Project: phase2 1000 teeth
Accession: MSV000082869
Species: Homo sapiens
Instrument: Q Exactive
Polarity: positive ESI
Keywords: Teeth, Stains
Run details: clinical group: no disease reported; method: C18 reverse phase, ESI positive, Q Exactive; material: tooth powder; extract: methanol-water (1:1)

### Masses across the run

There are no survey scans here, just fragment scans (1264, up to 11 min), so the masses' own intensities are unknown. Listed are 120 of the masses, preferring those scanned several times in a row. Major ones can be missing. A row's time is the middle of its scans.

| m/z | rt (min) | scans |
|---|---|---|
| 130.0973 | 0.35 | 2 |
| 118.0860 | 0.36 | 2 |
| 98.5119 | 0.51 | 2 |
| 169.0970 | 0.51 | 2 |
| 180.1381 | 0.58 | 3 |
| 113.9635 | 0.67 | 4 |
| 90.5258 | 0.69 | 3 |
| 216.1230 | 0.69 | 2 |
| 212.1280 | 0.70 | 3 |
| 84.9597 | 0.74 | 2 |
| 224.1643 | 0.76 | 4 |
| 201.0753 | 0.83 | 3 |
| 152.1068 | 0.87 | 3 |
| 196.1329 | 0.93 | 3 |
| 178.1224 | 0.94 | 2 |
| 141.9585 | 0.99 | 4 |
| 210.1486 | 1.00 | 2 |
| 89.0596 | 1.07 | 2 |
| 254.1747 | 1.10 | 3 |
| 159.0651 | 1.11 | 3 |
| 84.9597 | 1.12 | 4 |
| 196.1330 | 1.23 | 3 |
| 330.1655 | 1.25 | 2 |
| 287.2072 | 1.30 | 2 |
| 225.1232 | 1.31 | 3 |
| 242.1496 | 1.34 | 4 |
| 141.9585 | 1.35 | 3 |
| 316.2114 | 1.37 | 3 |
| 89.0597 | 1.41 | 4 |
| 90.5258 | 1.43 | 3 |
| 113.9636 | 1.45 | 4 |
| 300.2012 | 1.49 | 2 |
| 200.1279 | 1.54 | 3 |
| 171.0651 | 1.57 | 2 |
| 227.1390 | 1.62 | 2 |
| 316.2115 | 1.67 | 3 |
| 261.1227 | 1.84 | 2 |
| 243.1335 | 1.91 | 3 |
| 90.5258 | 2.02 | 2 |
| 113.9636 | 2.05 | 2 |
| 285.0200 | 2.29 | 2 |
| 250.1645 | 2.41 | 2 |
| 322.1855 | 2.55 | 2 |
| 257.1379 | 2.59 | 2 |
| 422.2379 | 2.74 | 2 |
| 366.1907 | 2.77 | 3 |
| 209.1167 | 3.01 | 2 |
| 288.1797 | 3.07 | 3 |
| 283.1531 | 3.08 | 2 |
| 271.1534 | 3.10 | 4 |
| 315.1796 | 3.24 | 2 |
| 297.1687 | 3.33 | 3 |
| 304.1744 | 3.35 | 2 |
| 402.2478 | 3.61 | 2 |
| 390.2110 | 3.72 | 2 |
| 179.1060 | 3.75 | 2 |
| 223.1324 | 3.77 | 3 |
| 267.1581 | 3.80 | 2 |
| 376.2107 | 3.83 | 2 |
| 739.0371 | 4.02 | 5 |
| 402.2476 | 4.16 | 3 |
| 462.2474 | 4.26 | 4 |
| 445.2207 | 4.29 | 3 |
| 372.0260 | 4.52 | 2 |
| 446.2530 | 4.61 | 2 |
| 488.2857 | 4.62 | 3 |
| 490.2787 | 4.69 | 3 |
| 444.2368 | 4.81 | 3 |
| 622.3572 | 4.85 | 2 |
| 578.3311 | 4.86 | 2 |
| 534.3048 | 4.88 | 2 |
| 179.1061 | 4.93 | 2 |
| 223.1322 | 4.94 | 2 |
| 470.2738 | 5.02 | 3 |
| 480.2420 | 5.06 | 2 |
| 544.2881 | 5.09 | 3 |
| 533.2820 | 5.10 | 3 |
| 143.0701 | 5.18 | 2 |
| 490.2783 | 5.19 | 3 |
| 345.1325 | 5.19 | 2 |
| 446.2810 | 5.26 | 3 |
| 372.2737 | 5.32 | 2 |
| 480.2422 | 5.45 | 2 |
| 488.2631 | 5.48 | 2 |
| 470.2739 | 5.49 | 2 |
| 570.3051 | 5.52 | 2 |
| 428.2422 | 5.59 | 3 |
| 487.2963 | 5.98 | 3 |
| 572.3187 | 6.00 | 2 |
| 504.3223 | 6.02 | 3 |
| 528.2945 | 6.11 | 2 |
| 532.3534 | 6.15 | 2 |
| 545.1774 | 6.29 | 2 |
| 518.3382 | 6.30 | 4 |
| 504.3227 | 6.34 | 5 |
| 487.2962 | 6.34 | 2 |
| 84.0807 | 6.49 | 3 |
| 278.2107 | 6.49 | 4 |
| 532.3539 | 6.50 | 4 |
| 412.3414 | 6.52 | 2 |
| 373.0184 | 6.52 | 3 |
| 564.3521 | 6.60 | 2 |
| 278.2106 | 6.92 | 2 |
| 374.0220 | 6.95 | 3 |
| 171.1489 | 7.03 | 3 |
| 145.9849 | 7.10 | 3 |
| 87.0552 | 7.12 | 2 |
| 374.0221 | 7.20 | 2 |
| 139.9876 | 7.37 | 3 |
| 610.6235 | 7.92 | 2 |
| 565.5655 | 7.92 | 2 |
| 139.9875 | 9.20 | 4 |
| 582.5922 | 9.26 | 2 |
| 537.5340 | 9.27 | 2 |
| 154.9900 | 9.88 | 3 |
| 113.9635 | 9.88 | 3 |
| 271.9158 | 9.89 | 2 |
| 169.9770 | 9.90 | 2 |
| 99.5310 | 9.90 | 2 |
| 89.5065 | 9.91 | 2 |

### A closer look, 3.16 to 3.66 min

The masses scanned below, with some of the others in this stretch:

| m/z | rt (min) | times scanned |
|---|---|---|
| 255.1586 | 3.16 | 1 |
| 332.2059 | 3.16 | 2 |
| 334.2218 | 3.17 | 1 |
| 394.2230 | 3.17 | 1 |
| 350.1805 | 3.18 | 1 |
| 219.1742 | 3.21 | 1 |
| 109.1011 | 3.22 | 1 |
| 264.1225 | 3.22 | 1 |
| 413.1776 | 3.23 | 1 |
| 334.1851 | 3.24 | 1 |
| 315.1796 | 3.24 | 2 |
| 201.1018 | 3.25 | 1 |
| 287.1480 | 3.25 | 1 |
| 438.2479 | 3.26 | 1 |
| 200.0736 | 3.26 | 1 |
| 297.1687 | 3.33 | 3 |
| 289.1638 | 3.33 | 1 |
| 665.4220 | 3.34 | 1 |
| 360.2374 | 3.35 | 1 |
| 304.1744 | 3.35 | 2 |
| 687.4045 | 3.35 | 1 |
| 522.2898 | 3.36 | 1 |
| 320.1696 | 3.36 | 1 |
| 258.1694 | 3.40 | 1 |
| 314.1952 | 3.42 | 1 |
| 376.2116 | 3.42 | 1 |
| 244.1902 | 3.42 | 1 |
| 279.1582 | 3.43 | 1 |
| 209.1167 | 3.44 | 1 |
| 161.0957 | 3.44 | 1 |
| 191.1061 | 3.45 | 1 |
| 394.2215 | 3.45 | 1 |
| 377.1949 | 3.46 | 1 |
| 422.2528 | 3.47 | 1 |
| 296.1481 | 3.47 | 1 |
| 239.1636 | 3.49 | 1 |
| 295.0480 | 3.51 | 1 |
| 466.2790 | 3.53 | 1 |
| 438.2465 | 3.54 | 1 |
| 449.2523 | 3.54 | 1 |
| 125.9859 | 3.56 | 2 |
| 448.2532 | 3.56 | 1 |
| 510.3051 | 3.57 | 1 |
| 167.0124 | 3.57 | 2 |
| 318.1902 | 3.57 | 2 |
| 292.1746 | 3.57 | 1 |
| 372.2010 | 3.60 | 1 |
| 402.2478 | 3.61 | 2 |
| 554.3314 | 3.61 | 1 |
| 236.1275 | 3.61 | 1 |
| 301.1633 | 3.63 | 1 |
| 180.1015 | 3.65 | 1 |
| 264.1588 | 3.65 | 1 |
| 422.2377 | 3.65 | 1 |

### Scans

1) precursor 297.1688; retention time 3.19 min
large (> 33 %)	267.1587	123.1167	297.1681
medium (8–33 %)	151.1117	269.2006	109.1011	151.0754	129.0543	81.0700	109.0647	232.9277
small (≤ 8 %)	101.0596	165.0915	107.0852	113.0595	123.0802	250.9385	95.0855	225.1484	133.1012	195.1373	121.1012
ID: Tentative composition C16H25O5+.
Peak assignments: 81.0700 = C6H9+; 95.0855 = C7H11+; 101.0596 = C5H9O2+; 107.0852 = C8H11+; 109.0647 = C7H9O+; 109.1011 = C8H13+; 113.0595 = C6H9O2+; 121.1012 = C9H13+; 123.0802 = C8H11O+; 123.1167 = C9H15+; 129.0543 = C6H9O3+; 133.1012 = C10H13+; 151.0754 = C9H11O2+; 151.1117 = C10H15O+; 165.0915 = C10H13O2+; 195.1373 = C12H19O2+; 225.1484 = C13H21O3+ loss of C3H4O2; 267.1587 = C15H23O4+ loss of CH2O; 297.1681 = precursor

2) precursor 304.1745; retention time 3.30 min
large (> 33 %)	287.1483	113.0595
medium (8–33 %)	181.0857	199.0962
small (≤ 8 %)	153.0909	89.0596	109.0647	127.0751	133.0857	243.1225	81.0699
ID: Tentative composition C14H26NO6+.
Peak assignments: 89.0596 = C4H9O2+; 109.0647 = C7H9O+; 113.0595 = C6H9O2+; 127.0751 = C7H11O2+; 133.0857 = C6H13O3+; 153.0909 = C9H13O2+; 199.0962 = C10H15O4+; 243.1225 = C12H19O5+ loss of C2H7NO; 287.1483 = C14H23O6+ loss of NH3

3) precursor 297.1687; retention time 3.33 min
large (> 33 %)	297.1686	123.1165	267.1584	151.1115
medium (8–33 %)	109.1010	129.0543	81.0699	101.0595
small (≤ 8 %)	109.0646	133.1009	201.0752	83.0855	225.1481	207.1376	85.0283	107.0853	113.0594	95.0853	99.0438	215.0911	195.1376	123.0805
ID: Tentative composition C16H25O5+.
Peak assignments: 81.0699 = C6H9+; 83.0855 = C6H11+; 85.0283 = C4H5O2+; 95.0853 = C7H11+; 99.0438 = C5H7O2+; 101.0595 = C5H9O2+; 107.0853 = C8H11+; 109.0646 = C7H9O+; 109.1010 = C8H13+; 113.0594 = C6H9O2+; 123.1165 = C9H15+; 129.0543 = C6H9O3+; 133.1009 = C10H13+; 151.1115 = C10H15O+; 201.0752 = C9H13O5+ loss of C7H12; 207.1376 = C13H19O2+ loss of C3H6O3; 215.0911 = C10H15O5+ loss of C6H10; 225.1481 = C13H21O3+ loss of C3H4O2; 267.1584 = C15H23O4+ loss of CH2O; 297.1686 = precursor

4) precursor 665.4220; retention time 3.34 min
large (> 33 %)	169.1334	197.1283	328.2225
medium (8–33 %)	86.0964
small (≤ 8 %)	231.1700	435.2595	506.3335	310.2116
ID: Ion C33H57N6O8+, likely [M+H]+ of C33H56N6O8; structure open. Class: Polypeptides.
Peak assignments: 86.0964 = C5H12N+; 169.1334 = C9H17N2O+; 197.1283 = C10H17N2O2+; 231.1700 = C11H23N2O3+; 328.2225 = C16H30N3O4+; 435.2595 = C22H35N4O5+

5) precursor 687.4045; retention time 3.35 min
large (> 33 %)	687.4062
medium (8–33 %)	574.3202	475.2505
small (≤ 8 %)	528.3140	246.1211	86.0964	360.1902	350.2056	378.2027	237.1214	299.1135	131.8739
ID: Elutes with scan 4, and together they fit one molecule, C33H56N6O8, as [M+H]+ there and [M+Na]+ here. That would make the ion C33H56N6NaO8+.
Peak assignments: 86.0964 = C5H12N+; 237.1214 = C10H18N2NaO3+; 246.1211 = C11H17N3NaO2+; 528.3140 = C26H43N5NaO5+; 574.3202 = C27H45N5NaO7+; 687.4062 = precursor

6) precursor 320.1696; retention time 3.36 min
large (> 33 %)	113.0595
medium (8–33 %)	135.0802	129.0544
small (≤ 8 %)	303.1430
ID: Ion formula C14H26NO7+; adduct and structure open.
Peak assignments: 113.0595 = C6H9O2+; 129.0544 = C6H9O3+; 135.0802 = C9H11O+; 303.1430 = C14H23O7+ loss of NH3

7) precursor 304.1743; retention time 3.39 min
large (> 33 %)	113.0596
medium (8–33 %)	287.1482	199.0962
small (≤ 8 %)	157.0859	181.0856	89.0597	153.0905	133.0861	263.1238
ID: Tentative composition C14H26NO6+.
Peak assignments: 113.0596 = C6H9O2+; 157.0859 = C8H13O3+; 199.0962 = C10H15O4+; 287.1482 = C14H23O6+ loss of NH3

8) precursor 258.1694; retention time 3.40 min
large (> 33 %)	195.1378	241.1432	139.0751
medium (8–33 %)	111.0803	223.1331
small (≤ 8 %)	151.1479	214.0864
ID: Ion formula C13H24NO4+; adduct and structure open.
Peak assignments: 111.0803 = C7H11O+; 139.0751 = C8H11O2+; 151.1479 = C11H19+; 195.1378 = C12H19O2+ loss of CH5NO2; 223.1331 = C13H19O3+ loss of H2O + NH3; 241.1432 = C13H21O4+ loss of NH3

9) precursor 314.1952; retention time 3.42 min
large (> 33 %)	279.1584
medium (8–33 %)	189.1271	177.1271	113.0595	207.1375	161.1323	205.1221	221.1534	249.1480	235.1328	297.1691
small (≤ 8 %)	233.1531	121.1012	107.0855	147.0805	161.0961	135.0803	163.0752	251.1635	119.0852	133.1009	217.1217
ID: Ion formula C16H28NO5+; adduct and structure open.
Peak assignments: 107.0855 = C8H11+; 113.0595 = C6H9O2+; 121.1012 = C9H13+; 135.0803 = C9H11O+; 147.0805 = C10H11O+; 161.0961 = C11H13O+; 161.1323 = C12H17+; 177.1271 = C12H17O+; 189.1271 = C13H17O+; 205.1221 = C13H17O2+; 207.1375 = C13H19O2+; 221.1534 = C14H21O2+ loss of C2H7NO3; 233.1531 = C15H21O2+; 235.1328 = C14H19O3+; 249.1480 = C15H21O3+; 279.1584 = C16H23O4+ loss of H2O + NH3; 297.1691 = C16H25O5+ loss of NH3

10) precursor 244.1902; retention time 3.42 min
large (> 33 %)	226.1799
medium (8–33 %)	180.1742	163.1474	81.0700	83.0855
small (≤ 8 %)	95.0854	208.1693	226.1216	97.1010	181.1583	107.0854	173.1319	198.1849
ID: Ion C13H26NO3+, likely [M+H]+ of C13H25NO3; structure open.
Peak assignments: 81.0700 = C6H9+; 83.0855 = C6H11+; 95.0854 = C7H11+; 97.1010 = C7H13+; 107.0854 = C8H11+; 163.1474 = C12H19+; 173.1319 = C13H17+; 180.1742 = C12H22N+ loss of CH2O2 + H2O; 181.1583 = C12H21O+ loss of CH5NO2; 198.1849 = C12H24NO+ loss of CH2O2; 208.1693 = C13H22NO+ loss of 2 H2O; 226.1799 = C13H24NO2+ loss of H2O
Candidates for C13H25NO3 [M+H]+, with the chance of each: 13-amino-13-oxotridecanoic acid, NC(=O)CCCCCCCCCCCC(=O)O (in silico): 0.21; something else: 0.79

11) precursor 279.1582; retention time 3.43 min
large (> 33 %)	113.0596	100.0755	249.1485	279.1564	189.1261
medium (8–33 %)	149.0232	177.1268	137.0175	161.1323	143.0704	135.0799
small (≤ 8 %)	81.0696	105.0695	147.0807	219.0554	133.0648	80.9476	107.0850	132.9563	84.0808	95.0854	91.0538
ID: Ion formula C16H23O4+; adduct and structure open.
Peak assignments: 81.0696 = C6H9+; 91.0538 = C7H7+; 95.0854 = C7H11+; 105.0695 = C8H9+; 107.0850 = C8H11+; 113.0596 = C6H9O2+; 133.0648 = C9H9O+; 135.0799 = C9H11O+; 143.0704 = C7H11O3+; 147.0807 = C10H11O+; 149.0232 = C8H5O3+; 161.1323 = C12H17+; 177.1268 = C12H17O+; 249.1485 = C15H21O3+ loss of CH2O; 279.1564 = precursor
Candidates for C16H22O4 [M+H]+, with the chance of each: C=C(C)C(=O)OCCOC12CCC(C1)C1CC3OC3C12: 0.06; CC(=CCCOC1CC2CC1C1C2CC2OC21)C(=O)O: 0.05; something else: 0.89

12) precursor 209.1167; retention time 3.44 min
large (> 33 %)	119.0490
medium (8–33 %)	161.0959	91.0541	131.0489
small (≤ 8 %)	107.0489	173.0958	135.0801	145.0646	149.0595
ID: Ion formula C12H17O3+; adduct and structure open.
Peak assignments: 91.0541 = C7H7+; 107.0489 = C7H7O+; 119.0490 = C8H7O+ loss of C4H10O2; 131.0489 = C9H7O+; 135.0801 = C9H11O+ loss of C3H6O2; 145.0646 = C10H9O+; 161.0959 = C11H13O+ loss of CH4O2; 173.0958 = C12H13O+ loss of 2 H2O

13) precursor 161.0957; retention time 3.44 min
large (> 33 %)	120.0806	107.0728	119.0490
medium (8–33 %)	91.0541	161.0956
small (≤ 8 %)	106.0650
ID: Precursor loses C3H6 to 119.0490. Small ions: 120.0806 C8H10N+, 106.0650 C7H8N+, 91.0541 C7H7+. Commonly read as 120.0806 (phenylalanine immonium), 91.0541 (benzyl or tropylium), though other structures fit.

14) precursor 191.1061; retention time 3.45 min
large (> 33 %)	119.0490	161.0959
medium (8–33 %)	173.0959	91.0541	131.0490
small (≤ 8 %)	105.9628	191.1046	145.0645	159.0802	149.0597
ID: Ion formula C12H15O2+; adduct and structure open.
Peak assignments: 91.0541 = C7H7+; 119.0490 = C8H7O+ loss of C4H8O; 131.0490 = C9H7O+ loss of C3H8O; 161.0959 = C11H13O+ loss of CH2O; 173.0959 = C12H13O+ loss of H2O; 191.1046 = precursor

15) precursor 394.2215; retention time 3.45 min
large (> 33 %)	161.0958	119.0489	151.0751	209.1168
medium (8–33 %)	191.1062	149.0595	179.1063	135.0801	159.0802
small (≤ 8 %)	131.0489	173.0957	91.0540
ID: Ion formula C21H32NO6+; adduct and structure open.
Peak assignments: 119.0489 = C8H7O+; 131.0489 = C9H7O+; 135.0801 = C9H11O+; 149.0595 = C9H9O2+; 151.0751 = C9H11O2+; 159.0802 = C11H11O+; 161.0958 = C11H13O+; 173.0957 = C12H13O+; 179.1063 = C11H15O2+; 191.1062 = C12H15O2+; 209.1168 = C12H17O3+

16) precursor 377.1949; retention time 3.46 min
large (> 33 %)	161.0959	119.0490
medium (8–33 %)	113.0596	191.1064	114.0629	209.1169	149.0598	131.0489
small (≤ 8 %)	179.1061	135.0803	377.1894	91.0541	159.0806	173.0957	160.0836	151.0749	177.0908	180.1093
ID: Tentatively Bisphenol A bis(2,3-dihydroxypropyl) ether, CC(C)(c1ccc(OCC(O)CO)cc1)c1ccc(OCC(O)CO)cc1 or a related isomer (C21H28O6, [M+H]+).
Peak assignments: 91.0541 = C7H7+; 113.0596 = C6H9O2+; 119.0490 = C8H7O+; 131.0489 = C9H7O+; 135.0803 = C9H11O+; 149.0598 = C9H9O2+; 159.0806 = C11H11O+; 161.0959 = C11H13O+; 173.0957 = C12H13O+; 179.1061 = C11H15O2+; 191.1064 = C12H15O2+; 209.1169 = C12H17O3+
Candidates for C21H28O6 [M+H]+, with the chance of each: Bisphenol A bis(2,3-dihydroxypropyl) ether, CC(C)(c1ccc(OCC(O)CO)cc1)c1ccc(OCC(O)CO)cc1: 0.39; CC(C)(c1ccccc1OCC(O)CO)c1ccccc1OCC(O)CO: 0.08; CC(C)(c1ccc(OCCOCO)cc1)c1ccc(OCCOCO)cc1: 0.03; CC(C)(c1ccc(O)c(CC(O)CO)c1)c1ccc(O)c(CC(O)CO)c1: 0.03; something else: 0.47

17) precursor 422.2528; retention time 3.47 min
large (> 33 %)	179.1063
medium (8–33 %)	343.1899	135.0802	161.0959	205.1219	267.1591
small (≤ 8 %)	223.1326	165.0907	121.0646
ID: Ion formula C23H36NO6+; adduct and structure open. Class: Benzene and substituted derivatives.
Peak assignments: 135.0802 = C9H11O+; 161.0959 = C11H13O+; 165.0907 = C10H13O2+; 179.1063 = C11H15O2+; 205.1219 = C13H17O2+; 223.1326 = C13H19O3+; 267.1591 = C15H23O4+; 343.1899 = C21H27O4+

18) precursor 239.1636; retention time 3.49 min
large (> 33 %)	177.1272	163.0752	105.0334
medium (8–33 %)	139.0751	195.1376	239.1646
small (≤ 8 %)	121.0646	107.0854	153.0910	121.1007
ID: Ion formula C14H23O3+; adduct and structure open.
Peak assignments: 105.0334 = C7H5O+; 121.0646 = C8H9O+; 139.0751 = C8H11O2+; 177.1272 = C12H17O+ loss of C2H6O2; 195.1376 = C12H19O2+ loss of C2H4O; 239.1646 = precursor

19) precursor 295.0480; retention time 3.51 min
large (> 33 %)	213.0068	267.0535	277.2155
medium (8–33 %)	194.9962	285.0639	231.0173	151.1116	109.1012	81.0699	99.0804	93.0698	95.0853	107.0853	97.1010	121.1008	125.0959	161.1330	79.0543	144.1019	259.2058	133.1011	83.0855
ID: Precursor loses CO to 267.0535. Small ions: 125.0959 C8H13O+, 109.1012 C8H13+, 107.0853 C8H11+, 99.0804 C6H11O+, 97.1010 C7H13+, 95.0853 C7H11+, 93.0698 C7H9+, 83.0855 C6H11+, 81.0699 C6H9+, 79.0543 C6H7+.

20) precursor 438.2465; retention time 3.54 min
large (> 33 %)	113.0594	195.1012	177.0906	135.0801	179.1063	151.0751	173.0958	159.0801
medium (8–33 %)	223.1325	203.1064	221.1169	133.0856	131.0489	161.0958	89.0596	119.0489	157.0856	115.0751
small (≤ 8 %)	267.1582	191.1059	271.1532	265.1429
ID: Ion C23H36NO7+, likely [M+NH4]+ of C23H32O7; structure open.
Peak assignments: 89.0596 = C4H9O2+; 113.0594 = C6H9O2+; 115.0751 = C6H11O2+; 119.0489 = C8H7O+; 131.0489 = C9H7O+; 133.0856 = C6H13O3+; 135.0801 = C9H11O+; 151.0751 = C9H11O2+; 157.0856 = C8H13O3+; 159.0801 = C11H11O+; 161.0958 = C11H13O+; 173.0958 = C12H13O+; 177.0906 = C11H13O2+; 179.1063 = C11H15O2+; 191.1059 = C12H15O2+; 195.1012 = C11H15O3+; 203.1064 = C13H15O2+; 221.1169 = C13H17O3+; 223.1325 = C13H19O3+; 265.1429 = C15H21O4+; 267.1582 = C15H23O4+; 271.1532 = C14H23O5+

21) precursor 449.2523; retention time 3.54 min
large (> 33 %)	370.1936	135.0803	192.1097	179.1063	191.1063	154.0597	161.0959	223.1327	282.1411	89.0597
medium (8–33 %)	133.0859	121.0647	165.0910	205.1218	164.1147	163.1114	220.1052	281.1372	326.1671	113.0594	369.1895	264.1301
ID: Ion C25H37O7+, likely [M+H]+ of C25H36O7; structure open. Class: Benzene and substituted derivatives. A better scan would help confirm this.
Peak assignments: 113.0594 = C6H9O2+; 121.0647 = C8H9O+; 135.0803 = C9H11O+; 161.0959 = C11H13O+; 163.1114 = C11H15O+; 165.0910 = C10H13O2+; 179.1063 = C11H15O2+; 191.1063 = C12H15O2+; 205.1218 = C13H17O2+; 223.1327 = C13H19O3+; 281.1372 = C15H21O5+; 369.1895 = C19H29O7+ loss of C6H8
Candidates for C25H36O7 [M+H]+, with the chance of each: CC(C)(c1ccc(OCCOCCO)cc1)c1ccc(OCCOCCOCCO)cc1 (in silico): 0.11; CC(C)(c1ccc(OCCOCCO)cc1)c1ccc(OCCOCCO)c(CCO)c1: 0.06; CC(C)(c1ccc(OCCO)cc1)c1ccc(OCCOCCOCCOCCO)cc1 (in silico): 0.04; something else: 0.79

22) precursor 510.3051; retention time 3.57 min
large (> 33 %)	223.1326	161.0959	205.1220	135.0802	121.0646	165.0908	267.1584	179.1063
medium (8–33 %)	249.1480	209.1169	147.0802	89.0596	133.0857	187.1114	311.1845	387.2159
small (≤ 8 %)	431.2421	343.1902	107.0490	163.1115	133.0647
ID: Tentatively CC(C)(c1ccc(OCCOCCOCCO)cc1)c1ccc(OCCOCCOCCO)cc1 or a related isomer (C27H40O8, [M+NH4]+).
Peak assignments: 107.0490 = C7H7O+; 121.0646 = C8H9O+; 135.0802 = C9H11O+; 147.0802 = C10H11O+; 161.0959 = C11H13O+; 165.0908 = C10H13O2+; 179.1063 = C11H15O2+; 187.1114 = C13H15O+; 205.1220 = C13H17O2+; 209.1169 = C12H17O3+; 223.1326 = C13H19O3+; 249.1480 = C15H21O3+; 267.1584 = C15H23O4+; 311.1845 = C17H27O5+; 431.2421 = C25H35O6+
Candidates for C27H40O8 [M+NH4]+, with the chance of each: CC(C)(c1ccc(OCCOCCOCCO)cc1)c1ccc(OCCOCCOCCO)cc1: 0.36; something else: 0.64

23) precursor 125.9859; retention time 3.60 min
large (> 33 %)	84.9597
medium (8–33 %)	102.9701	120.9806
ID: Reads as calcium adduct ion (CaC3H4NO2+).

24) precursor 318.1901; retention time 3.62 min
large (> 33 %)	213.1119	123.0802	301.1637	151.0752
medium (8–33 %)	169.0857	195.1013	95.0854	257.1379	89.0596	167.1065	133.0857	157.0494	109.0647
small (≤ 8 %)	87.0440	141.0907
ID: Ion C15H28NO6+, likely [M+NH4]+ of C15H24O6; structure open.
Peak assignments: 89.0596 = C4H9O2+; 95.0854 = C7H11+; 109.0647 = C7H9O+; 123.0802 = C8H11O+; 133.0857 = C6H13O3+; 151.0752 = C9H11O2+; 157.0494 = C7H9O4+; 167.1065 = C10H15O2+; 169.0857 = C9H13O3+; 213.1119 = C11H17O4+; 257.1379 = C13H21O5+ loss of C2H7NO; 301.1637 = C15H25O6+ loss of NH3

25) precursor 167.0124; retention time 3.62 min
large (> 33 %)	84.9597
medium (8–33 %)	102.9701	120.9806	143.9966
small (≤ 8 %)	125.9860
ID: Reads as inorganic or metal-containing ion.

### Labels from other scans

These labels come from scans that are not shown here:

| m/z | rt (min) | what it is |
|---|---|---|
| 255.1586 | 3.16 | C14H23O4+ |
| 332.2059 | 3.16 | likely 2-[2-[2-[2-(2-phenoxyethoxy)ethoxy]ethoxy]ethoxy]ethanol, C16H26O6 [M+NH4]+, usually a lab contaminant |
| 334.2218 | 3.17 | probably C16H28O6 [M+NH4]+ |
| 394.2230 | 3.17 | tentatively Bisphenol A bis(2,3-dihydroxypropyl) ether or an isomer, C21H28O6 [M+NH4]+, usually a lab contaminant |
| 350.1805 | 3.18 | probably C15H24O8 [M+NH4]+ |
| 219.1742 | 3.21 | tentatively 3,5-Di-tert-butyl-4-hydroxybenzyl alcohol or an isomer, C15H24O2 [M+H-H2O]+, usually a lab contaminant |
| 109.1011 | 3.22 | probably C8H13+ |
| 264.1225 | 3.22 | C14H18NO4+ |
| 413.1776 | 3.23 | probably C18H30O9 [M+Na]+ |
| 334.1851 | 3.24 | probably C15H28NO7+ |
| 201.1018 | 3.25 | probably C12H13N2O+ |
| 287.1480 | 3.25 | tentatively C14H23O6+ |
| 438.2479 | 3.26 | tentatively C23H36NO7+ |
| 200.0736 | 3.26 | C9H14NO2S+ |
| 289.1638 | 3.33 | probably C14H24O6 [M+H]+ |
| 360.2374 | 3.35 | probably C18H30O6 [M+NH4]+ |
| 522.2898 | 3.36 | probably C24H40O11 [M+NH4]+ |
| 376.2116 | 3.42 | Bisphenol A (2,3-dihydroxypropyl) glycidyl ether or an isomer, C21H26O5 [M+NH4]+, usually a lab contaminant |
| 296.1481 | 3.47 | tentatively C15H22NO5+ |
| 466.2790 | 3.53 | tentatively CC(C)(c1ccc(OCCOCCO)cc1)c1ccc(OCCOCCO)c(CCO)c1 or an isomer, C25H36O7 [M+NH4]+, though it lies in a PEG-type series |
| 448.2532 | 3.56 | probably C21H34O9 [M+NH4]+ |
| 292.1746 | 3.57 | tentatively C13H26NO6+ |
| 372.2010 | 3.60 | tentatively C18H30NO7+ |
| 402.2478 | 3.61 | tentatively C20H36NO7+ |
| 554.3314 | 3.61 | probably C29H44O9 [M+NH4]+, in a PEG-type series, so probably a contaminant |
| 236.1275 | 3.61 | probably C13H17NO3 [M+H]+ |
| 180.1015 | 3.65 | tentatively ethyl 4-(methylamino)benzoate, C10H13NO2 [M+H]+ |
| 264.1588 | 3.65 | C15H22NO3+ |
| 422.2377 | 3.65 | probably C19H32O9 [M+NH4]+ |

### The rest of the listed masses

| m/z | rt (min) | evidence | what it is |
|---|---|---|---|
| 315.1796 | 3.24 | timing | probably [M+H]+ of the molecule that gives 332.2059 (C16H26O6), usually a lab contaminant |
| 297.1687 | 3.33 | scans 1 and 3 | tentatively C16H25O5+ |
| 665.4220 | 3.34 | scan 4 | probably C33H56N6O8 [M+H]+ |
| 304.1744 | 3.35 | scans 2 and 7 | tentatively C14H26NO6+ |
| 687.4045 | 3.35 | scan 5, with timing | probably [M+Na]+ of the molecule that gives 665.4220 (C33H56N6O8) |
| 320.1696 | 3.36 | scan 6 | C14H26NO7+ |
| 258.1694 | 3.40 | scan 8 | C13H24NO4+ |
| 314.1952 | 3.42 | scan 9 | C16H28NO5+ |
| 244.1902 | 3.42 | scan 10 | probably C13H25NO3 [M+H]+ |
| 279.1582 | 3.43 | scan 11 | C16H23O4+ |
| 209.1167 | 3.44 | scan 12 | C12H17O3+ |
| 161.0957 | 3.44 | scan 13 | unknown |
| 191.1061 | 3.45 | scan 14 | C12H15O2+ |
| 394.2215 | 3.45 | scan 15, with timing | probably [M+NH4]+ of the molecule that gives 377.1949 (tentatively Bisphenol A bis(2,3-dihydroxypropyl) ether or an isomer), usually a lab contaminant |
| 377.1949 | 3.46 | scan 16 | tentatively Bisphenol A bis(2,3-dihydroxypropyl) ether or an isomer, C21H28O6 [M+H]+, usually a lab contaminant |
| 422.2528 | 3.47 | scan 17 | C23H36NO6+, in a PEG-type series, so probably a contaminant |
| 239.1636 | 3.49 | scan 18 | C14H23O3+ |
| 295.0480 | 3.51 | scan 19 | unknown |
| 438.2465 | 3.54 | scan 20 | probably C23H32O7 [M+NH4]+ |
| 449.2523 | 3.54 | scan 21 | probably C25H36O7 [M+H]+ |
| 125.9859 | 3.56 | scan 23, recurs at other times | probably a calcium adduct ion (perhaps background, or a peak's tail) |
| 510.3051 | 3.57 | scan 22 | tentatively CC(C)(c1ccc(OCCOCCOCCO)cc1)c1ccc(OCCOCCOCCO)cc1 or an isomer, C27H40O8 [M+NH4]+, usually a lab contaminant |
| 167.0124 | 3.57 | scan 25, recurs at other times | probably an inorganic or metal-containing ion (perhaps background, or a peak's tail) |
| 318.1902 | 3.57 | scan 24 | probably C15H24O6 [M+NH4]+ |
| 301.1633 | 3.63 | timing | probably [M+H]+ of the molecule that gives 318.1902 (C15H24O6) |

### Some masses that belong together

- At 3.16 min, 2 masses probably come from one molecule, likely 2-[2-[2-[2-(2-phenoxyethoxy)ethoxy]ethoxy]ethoxy]ethanol (C16H26O6), usually a lab contaminant: 332.2059 [M+NH4]+ and 315.1796 [M+H]+.
- At 3.34 min, 2 masses probably come from one molecule, C33H56N6O8: 665.4220 [M+H]+ and 687.4045 [M+Na]+.
- At 3.46 min, 2 masses probably come from one molecule, tentatively Bisphenol A bis(2,3-dihydroxypropyl) ether or an isomer (C21H28O6), usually a lab contaminant: 377.1949 [M+H]+ and 394.2215 [M+NH4]+.
- At 3.57 min, 2 masses probably come from one molecule, C15H24O6: 318.1902 [M+NH4]+ and 301.1633 [M+H]+.